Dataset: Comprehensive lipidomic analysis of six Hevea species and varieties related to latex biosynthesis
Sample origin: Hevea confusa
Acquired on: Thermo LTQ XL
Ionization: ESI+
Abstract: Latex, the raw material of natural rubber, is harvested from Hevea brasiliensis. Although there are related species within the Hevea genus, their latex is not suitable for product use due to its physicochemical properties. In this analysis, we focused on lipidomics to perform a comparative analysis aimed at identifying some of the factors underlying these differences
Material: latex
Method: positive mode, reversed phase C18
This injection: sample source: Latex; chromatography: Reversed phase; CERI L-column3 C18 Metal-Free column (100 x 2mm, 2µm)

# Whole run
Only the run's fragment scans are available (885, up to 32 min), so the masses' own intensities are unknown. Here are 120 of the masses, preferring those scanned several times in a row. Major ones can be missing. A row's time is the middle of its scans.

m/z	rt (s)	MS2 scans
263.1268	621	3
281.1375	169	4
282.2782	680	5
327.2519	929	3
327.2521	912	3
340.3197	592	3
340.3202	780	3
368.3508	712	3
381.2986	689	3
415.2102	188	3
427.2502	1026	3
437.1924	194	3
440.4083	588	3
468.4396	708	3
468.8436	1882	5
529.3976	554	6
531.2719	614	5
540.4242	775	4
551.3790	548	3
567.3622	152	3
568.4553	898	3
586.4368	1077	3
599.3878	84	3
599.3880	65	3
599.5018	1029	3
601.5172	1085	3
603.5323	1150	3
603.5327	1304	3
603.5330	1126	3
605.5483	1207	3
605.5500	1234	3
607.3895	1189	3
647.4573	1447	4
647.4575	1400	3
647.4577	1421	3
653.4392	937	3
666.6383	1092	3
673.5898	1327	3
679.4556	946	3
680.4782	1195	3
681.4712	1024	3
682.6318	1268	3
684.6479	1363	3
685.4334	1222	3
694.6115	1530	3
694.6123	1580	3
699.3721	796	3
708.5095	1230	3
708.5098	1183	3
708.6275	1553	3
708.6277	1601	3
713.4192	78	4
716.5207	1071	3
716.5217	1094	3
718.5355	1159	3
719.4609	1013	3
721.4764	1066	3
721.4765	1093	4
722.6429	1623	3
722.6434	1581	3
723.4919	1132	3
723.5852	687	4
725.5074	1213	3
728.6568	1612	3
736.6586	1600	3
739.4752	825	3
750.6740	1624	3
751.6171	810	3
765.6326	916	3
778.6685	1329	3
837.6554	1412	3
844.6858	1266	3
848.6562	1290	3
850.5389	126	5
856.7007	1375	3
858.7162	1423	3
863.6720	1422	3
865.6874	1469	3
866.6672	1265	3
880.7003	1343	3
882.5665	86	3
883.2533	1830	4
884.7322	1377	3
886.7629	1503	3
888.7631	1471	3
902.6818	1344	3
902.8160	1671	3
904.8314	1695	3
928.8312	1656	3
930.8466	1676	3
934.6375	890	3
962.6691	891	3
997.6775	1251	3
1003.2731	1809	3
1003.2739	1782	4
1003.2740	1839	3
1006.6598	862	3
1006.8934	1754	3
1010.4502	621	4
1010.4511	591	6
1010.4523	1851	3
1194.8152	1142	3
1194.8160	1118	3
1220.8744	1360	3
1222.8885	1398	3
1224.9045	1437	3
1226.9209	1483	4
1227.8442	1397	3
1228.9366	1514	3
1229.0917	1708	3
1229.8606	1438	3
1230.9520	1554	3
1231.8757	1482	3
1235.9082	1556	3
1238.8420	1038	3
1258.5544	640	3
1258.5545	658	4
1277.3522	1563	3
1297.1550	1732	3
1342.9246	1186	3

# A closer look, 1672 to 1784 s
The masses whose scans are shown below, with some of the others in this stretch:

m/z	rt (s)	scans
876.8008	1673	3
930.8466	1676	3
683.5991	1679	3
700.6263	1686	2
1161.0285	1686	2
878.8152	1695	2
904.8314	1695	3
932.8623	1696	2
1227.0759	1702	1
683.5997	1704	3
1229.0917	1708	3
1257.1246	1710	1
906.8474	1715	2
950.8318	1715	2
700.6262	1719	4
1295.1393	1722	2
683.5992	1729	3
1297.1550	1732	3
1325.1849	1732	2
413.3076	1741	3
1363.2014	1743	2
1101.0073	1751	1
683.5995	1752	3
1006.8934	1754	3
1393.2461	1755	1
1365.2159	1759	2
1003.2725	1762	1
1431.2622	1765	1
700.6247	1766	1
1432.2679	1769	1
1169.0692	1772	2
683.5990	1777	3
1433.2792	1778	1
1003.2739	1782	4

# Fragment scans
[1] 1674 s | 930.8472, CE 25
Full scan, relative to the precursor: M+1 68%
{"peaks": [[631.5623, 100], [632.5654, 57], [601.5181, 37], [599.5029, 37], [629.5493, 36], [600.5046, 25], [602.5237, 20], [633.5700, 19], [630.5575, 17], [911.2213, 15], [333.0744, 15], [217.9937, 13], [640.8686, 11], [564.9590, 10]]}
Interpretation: Ion C59H112NO6+, likely [M+NH4]+ of C59H108O6; structure open.

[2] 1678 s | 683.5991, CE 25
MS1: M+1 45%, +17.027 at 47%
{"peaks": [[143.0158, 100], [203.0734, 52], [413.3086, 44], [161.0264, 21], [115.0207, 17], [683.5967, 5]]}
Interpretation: Tentatively octadecyl 3-(3-octadecoxy-3-oxopropyl)sulfanylpropanoate, CCCCCCCCCCCCCCCCCCOC(=O)CCSCCC(=O)OCCCCCCCCCCCCCCCCCC or a related isomer (C42H82O4S, [M+H]+). Estimated probability 0.60.
Assigned peaks: 115.0207: C5H7OS+ | 143.0158: C6H7O2S+ | 161.0264: C6H9O3S+ | 203.0734: C9H15O3S+ | 683.5967: precursor

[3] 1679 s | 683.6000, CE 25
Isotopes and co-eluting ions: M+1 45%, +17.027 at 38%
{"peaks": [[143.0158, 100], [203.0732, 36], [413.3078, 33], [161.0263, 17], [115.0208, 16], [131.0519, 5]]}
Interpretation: Tentatively octadecyl 3-(3-octadecoxy-3-oxopropyl)sulfanylpropanoate, CCCCCCCCCCCCCCCCCCOC(=O)CCSCCC(=O)OCCCCCCCCCCCCCCCCCC or a related isomer (C42H82O4S, [M+H]+). Estimated probability 0.60.
Assigned peaks: 115.0208: C5H7OS+ | 131.0519: C6H11OS+ | 143.0158: C6H7O2S+ | 161.0263: C6H9O3S+ | 203.0732: C9H15O3S+

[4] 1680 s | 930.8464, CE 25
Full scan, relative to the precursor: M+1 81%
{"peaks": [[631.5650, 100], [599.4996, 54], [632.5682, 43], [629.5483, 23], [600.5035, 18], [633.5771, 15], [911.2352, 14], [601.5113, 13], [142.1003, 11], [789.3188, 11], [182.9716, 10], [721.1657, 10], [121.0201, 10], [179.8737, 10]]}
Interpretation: Ion formula C59H112NO6+; adduct and structure open.

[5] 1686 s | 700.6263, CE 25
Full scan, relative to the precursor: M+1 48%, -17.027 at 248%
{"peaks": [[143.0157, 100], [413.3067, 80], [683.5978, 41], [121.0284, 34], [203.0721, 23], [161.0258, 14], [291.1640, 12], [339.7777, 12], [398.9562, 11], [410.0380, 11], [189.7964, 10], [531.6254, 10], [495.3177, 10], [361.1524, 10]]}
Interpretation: Ion formula probably C42H86NO4S+. Another ion of the same compound would help confirm this. Estimated probability 0.77.
Assigned peaks: 121.0284: C7H5O2+ | 143.0157: C6H7O2S+ | 161.0258: C6H9O3S+ | 203.0721: C9H15O3S+ | 683.5978: C42H83O4S+ (loss of NH3)

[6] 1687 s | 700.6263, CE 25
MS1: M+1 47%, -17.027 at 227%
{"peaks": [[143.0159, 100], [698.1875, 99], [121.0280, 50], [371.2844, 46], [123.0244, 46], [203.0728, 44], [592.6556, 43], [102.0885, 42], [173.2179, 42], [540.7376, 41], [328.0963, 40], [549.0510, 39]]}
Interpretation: Ion formula probably C42H86NO4S+. Another ion of the same compound would help confirm this.

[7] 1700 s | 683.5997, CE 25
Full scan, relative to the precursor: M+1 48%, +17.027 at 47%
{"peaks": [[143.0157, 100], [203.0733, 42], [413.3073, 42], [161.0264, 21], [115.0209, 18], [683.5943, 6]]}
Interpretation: Tentatively octadecyl 3-(3-octadecoxy-3-oxopropyl)sulfanylpropanoate, CCCCCCCCCCCCCCCCCCOC(=O)CCSCCC(=O)OCCCCCCCCCCCCCCCCCC or a related isomer (C42H82O4S, [M+H]+). Estimated probability 0.60.
Assigned peaks: 115.0209: C5H7OS+ | 143.0157: C6H7O2S+ | 161.0264: C6H9O3S+ | 203.0733: C9H15O3S+ | 413.3073: C24H45O3S+ | 683.5943: precursor

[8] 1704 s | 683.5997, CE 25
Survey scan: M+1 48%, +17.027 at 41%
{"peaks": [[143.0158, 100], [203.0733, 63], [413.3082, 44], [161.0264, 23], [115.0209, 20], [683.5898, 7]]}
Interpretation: Tentatively octadecyl 3-(3-octadecoxy-3-oxopropyl)sulfanylpropanoate, CCCCCCCCCCCCCCCCCCOC(=O)CCSCCC(=O)OCCCCCCCCCCCCCCCCCC or a related isomer (C42H82O4S, [M+H]+). Estimated probability 0.59.
Assigned peaks: 115.0209: C5H7OS+ | 143.0158: C6H7O2S+ | 161.0264: C6H9O3S+ | 203.0733: C9H15O3S+ | 683.5898: precursor

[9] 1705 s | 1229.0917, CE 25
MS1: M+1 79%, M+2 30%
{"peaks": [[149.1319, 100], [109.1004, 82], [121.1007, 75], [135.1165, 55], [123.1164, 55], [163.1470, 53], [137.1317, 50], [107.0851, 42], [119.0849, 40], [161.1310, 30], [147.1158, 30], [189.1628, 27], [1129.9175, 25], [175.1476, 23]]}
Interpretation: Unassigned.

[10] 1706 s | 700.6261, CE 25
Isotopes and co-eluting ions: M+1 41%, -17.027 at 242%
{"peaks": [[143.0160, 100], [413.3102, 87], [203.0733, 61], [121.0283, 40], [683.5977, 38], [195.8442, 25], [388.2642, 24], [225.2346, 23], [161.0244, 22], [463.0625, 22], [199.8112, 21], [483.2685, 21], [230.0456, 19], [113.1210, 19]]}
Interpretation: Ion formula probably C42H86NO4S+. Another ion of the same compound would help confirm this.

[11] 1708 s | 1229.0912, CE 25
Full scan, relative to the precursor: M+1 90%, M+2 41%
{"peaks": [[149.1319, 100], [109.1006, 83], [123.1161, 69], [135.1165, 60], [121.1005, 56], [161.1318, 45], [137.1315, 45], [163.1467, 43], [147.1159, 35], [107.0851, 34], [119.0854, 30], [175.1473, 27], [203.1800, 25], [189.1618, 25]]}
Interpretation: Not annotated.

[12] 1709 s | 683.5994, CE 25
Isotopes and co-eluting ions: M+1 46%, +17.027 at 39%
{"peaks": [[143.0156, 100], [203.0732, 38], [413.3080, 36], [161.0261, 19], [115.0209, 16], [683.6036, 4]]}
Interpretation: Tentatively octadecyl 3-(3-octadecoxy-3-oxopropyl)sulfanylpropanoate, CCCCCCCCCCCCCCCCCCOC(=O)CCSCCC(=O)OCCCCCCCCCCCCCCCCCC or a related isomer (C42H82O4S, [M+H]+). Estimated probability 0.60.
Assigned peaks: 115.0209: C5H7OS+ | 143.0156: C6H7O2S+ | 161.0261: C6H9O3S+ | 203.0732: C9H15O3S+ | 683.6036: precursor

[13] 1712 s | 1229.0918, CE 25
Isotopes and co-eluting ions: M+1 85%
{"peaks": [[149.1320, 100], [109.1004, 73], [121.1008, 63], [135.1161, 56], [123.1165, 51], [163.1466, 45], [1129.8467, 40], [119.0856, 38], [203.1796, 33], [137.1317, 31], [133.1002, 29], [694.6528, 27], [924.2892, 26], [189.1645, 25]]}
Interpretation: Unknown.

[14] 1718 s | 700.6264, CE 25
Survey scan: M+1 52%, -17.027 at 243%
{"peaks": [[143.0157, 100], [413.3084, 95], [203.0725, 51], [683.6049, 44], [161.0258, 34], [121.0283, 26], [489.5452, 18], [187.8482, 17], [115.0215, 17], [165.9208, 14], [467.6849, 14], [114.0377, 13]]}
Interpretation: Ion formula probably C42H86NO4S+. Another ion of the same compound would help confirm this. Estimated probability 0.77.
Assigned peaks: 115.0215: C5H7OS+ | 121.0283: C7H5O2+ | 143.0157: C6H7O2S+ | 161.0258: C6H9O3S+ | 203.0725: C9H15O3S+

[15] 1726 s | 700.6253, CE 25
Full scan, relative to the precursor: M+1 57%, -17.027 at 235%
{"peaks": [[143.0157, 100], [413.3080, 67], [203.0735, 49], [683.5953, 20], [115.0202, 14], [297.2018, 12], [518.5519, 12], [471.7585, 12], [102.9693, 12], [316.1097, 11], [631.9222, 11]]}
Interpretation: Ion formula probably C42H86NO4S+. Another ion of the same compound would help confirm this. Estimated probability 0.77.
Assigned peaks: 115.0202: C5H7OS+ | 143.0157: C6H7O2S+ | 203.0735: C9H15O3S+ | 683.5953: C42H83O4S+ (loss of NH3)

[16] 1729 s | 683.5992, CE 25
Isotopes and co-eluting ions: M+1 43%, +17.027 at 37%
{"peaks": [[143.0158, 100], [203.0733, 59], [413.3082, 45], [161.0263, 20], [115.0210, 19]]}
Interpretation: Tentatively octadecyl 3-(3-octadecoxy-3-oxopropyl)sulfanylpropanoate, CCCCCCCCCCCCCCCCCCOC(=O)CCSCCC(=O)OCCCCCCCCCCCCCCCCCC or a related isomer (C42H82O4S, [M+H]+). Estimated probability 0.59.
Assigned peaks: 115.0210: C5H7OS+ | 143.0158: C6H7O2S+ | 161.0263: C6H9O3S+ | 203.0733: C9H15O3S+

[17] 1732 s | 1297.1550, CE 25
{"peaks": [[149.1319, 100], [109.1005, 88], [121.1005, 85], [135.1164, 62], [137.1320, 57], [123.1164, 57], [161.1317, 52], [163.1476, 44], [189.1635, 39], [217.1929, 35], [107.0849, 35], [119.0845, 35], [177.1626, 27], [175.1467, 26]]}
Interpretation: No confident match or formula.

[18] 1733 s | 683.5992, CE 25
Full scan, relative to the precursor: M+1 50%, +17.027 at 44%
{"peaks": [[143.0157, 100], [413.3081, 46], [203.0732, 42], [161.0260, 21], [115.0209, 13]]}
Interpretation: Tentatively octadecyl 3-(3-octadecoxy-3-oxopropyl)sulfanylpropanoate, CCCCCCCCCCCCCCCCCCOC(=O)CCSCCC(=O)OCCCCCCCCCCCCCCCCCC or a related isomer (C42H82O4S, [M+H]+). Estimated probability 0.60.
Assigned peaks: 115.0209: C5H7OS+ | 143.0157: C6H7O2S+ | 161.0260: C6H9O3S+ | 203.0732: C9H15O3S+

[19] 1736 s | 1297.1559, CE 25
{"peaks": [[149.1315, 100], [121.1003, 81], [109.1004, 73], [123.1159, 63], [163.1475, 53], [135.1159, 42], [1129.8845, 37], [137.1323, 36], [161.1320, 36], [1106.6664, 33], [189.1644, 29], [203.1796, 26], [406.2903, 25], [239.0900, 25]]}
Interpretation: Not annotated.

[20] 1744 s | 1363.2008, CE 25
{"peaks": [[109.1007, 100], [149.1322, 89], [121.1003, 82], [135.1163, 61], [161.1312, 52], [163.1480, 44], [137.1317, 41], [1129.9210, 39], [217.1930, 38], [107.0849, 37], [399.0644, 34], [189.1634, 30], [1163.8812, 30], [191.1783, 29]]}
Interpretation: Unassigned.

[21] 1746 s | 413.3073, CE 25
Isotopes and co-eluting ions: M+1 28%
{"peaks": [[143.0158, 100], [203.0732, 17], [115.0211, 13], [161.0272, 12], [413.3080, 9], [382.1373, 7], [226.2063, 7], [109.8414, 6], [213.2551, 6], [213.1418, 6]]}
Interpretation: Ion formula probably C24H45O3S+. Possibly formed in the source. Estimated probability 0.73.
Assigned peaks: 115.0211: C5H7OS+ | 143.0158: C6H7O2S+ | 203.0732: C9H15O3S+ | 413.3080: precursor

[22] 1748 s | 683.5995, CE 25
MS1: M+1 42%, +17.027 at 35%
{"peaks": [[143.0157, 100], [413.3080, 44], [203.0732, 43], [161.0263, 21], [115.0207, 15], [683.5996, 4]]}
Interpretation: Tentatively octadecyl 3-(3-octadecoxy-3-oxopropyl)sulfanylpropanoate, CCCCCCCCCCCCCCCCCCOC(=O)CCSCCC(=O)OCCCCCCCCCCCCCCCCCC or a related isomer (C42H82O4S, [M+H]+). Estimated probability 0.59.
Assigned peaks: 115.0207: C5H7OS+ | 143.0157: C6H7O2S+ | 161.0263: C6H9O3S+ | 203.0732: C9H15O3S+ | 683.5996: precursor

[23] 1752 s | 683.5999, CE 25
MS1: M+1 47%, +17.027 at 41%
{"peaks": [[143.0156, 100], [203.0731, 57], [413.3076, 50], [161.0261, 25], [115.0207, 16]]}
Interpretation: Tentatively octadecyl 3-(3-octadecoxy-3-oxopropyl)sulfanylpropanoate, CCCCCCCCCCCCCCCCCCOC(=O)CCSCCC(=O)OCCCCCCCCCCCCCCCCCC or a related isomer (C42H82O4S, [M+H]+). Estimated probability 0.59.
Assigned peaks: 115.0207: C5H7OS+ | 143.0156: C6H7O2S+ | 161.0261: C6H9O3S+ | 203.0731: C9H15O3S+ | 413.3076: C24H45O3S+

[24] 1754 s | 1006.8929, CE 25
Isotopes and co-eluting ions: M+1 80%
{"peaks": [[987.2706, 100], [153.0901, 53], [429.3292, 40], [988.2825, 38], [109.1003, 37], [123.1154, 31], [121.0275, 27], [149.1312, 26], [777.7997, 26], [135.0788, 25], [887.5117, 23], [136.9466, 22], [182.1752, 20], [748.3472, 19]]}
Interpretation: No annotation.

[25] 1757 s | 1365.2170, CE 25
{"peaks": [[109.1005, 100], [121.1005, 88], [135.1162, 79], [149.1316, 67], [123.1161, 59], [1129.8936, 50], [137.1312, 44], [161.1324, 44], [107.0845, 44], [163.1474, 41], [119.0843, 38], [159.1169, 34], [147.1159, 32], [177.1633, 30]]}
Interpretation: Not annotated.

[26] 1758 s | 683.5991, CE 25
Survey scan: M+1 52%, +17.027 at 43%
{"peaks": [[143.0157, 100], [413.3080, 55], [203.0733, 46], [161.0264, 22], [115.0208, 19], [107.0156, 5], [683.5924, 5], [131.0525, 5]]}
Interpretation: Tentatively octadecyl 3-(3-octadecoxy-3-oxopropyl)sulfanylpropanoate, CCCCCCCCCCCCCCCCCCOC(=O)CCSCCC(=O)OCCCCCCCCCCCCCCCCCC or a related isomer (C42H82O4S, [M+H]+). Estimated probability 0.59.
Assigned peaks: 107.0156: C3H7O2S+ | 115.0208: C5H7OS+ | 131.0525: C6H11OS+ | 143.0157: C6H7O2S+ | 161.0264: C6H9O3S+ | 203.0733: C9H15O3S+ | 683.5924: precursor

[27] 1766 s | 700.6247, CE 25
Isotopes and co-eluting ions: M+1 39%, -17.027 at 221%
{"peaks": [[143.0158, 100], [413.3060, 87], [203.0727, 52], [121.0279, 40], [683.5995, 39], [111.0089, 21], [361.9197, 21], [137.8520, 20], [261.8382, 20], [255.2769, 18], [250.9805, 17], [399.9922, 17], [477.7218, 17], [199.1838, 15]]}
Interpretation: Ion formula probably C42H86NO4S+. Another ion of the same compound would help confirm this.

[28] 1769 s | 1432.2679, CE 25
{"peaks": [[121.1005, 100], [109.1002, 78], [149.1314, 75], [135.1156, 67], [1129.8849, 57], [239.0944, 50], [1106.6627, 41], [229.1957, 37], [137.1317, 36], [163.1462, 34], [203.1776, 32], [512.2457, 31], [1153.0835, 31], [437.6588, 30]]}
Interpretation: Not annotated.

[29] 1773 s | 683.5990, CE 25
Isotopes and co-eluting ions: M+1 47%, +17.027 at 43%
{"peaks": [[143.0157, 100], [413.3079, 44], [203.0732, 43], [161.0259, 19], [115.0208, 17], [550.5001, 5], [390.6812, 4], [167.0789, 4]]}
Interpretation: Tentatively octadecyl 3-(3-octadecoxy-3-oxopropyl)sulfanylpropanoate, CCCCCCCCCCCCCCCCCCOC(=O)CCSCCC(=O)OCCCCCCCCCCCCCCCCCC or a related isomer (C42H82O4S, [M+H]+). Estimated probability 0.59.
Assigned peaks: 115.0208: C5H7OS+ | 143.0157: C6H7O2S+ | 161.0259: C6H9O3S+ | 203.0732: C9H15O3S+

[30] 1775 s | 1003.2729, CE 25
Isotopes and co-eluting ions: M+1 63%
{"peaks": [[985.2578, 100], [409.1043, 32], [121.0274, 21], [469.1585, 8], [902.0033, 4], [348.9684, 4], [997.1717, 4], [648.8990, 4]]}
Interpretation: Mass differences fit H2O to 985.2578.

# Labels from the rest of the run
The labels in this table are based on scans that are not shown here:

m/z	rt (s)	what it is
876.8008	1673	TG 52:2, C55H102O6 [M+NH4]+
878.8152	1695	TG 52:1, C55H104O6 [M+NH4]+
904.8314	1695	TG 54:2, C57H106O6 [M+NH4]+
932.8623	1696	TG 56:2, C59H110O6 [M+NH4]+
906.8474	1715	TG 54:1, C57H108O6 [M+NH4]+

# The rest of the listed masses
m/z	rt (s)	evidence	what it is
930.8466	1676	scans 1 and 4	probably C59H108O6 [M+NH4]+
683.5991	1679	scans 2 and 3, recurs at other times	tentatively octadecyl 3-(3-octadecoxy-3-oxopropyl)sulfanylpropanoate or an isomer, C42H82O4S [M+H]+, usually a lab contaminant (perhaps background, or a peak's tail)
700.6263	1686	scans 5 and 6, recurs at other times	tentatively C42H86NO4S+ (perhaps background, or a peak's tail)
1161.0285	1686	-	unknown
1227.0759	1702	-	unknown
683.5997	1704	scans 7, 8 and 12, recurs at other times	tentatively octadecyl 3-(3-octadecoxy-3-oxopropyl)sulfanylpropanoate or an isomer, C42H82O4S [M+H]+, usually a lab contaminant (perhaps background, or a peak's tail)
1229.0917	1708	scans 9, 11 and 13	unknown
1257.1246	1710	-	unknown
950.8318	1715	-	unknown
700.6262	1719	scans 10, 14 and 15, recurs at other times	tentatively C42H86NO4S+ (perhaps background, or a peak's tail)
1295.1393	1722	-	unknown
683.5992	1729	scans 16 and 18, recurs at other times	tentatively octadecyl 3-(3-octadecoxy-3-oxopropyl)sulfanylpropanoate or an isomer, C42H82O4S [M+H]+, usually a lab contaminant (perhaps background, or a peak's tail)
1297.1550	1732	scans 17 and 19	unknown
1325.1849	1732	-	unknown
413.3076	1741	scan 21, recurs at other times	tentatively C24H45O3S+ (perhaps background, or a peak's tail)
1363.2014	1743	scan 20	unknown
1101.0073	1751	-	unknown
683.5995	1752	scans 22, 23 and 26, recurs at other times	tentatively octadecyl 3-(3-octadecoxy-3-oxopropyl)sulfanylpropanoate or an isomer, C42H82O4S [M+H]+, usually a lab contaminant (perhaps background, or a peak's tail)
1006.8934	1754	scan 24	unknown
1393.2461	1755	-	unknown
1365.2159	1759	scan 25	unknown
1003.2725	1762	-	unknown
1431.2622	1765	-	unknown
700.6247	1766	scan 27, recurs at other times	tentatively C42H86NO4S+ (perhaps background, or a peak's tail)
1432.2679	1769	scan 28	unknown
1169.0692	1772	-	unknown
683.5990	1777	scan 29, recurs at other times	tentatively octadecyl 3-(3-octadecoxy-3-oxopropyl)sulfanylpropanoate or an isomer, C42H82O4S [M+H]+, usually a lab contaminant (perhaps background, or a peak's tail)
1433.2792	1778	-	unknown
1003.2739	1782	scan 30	unknown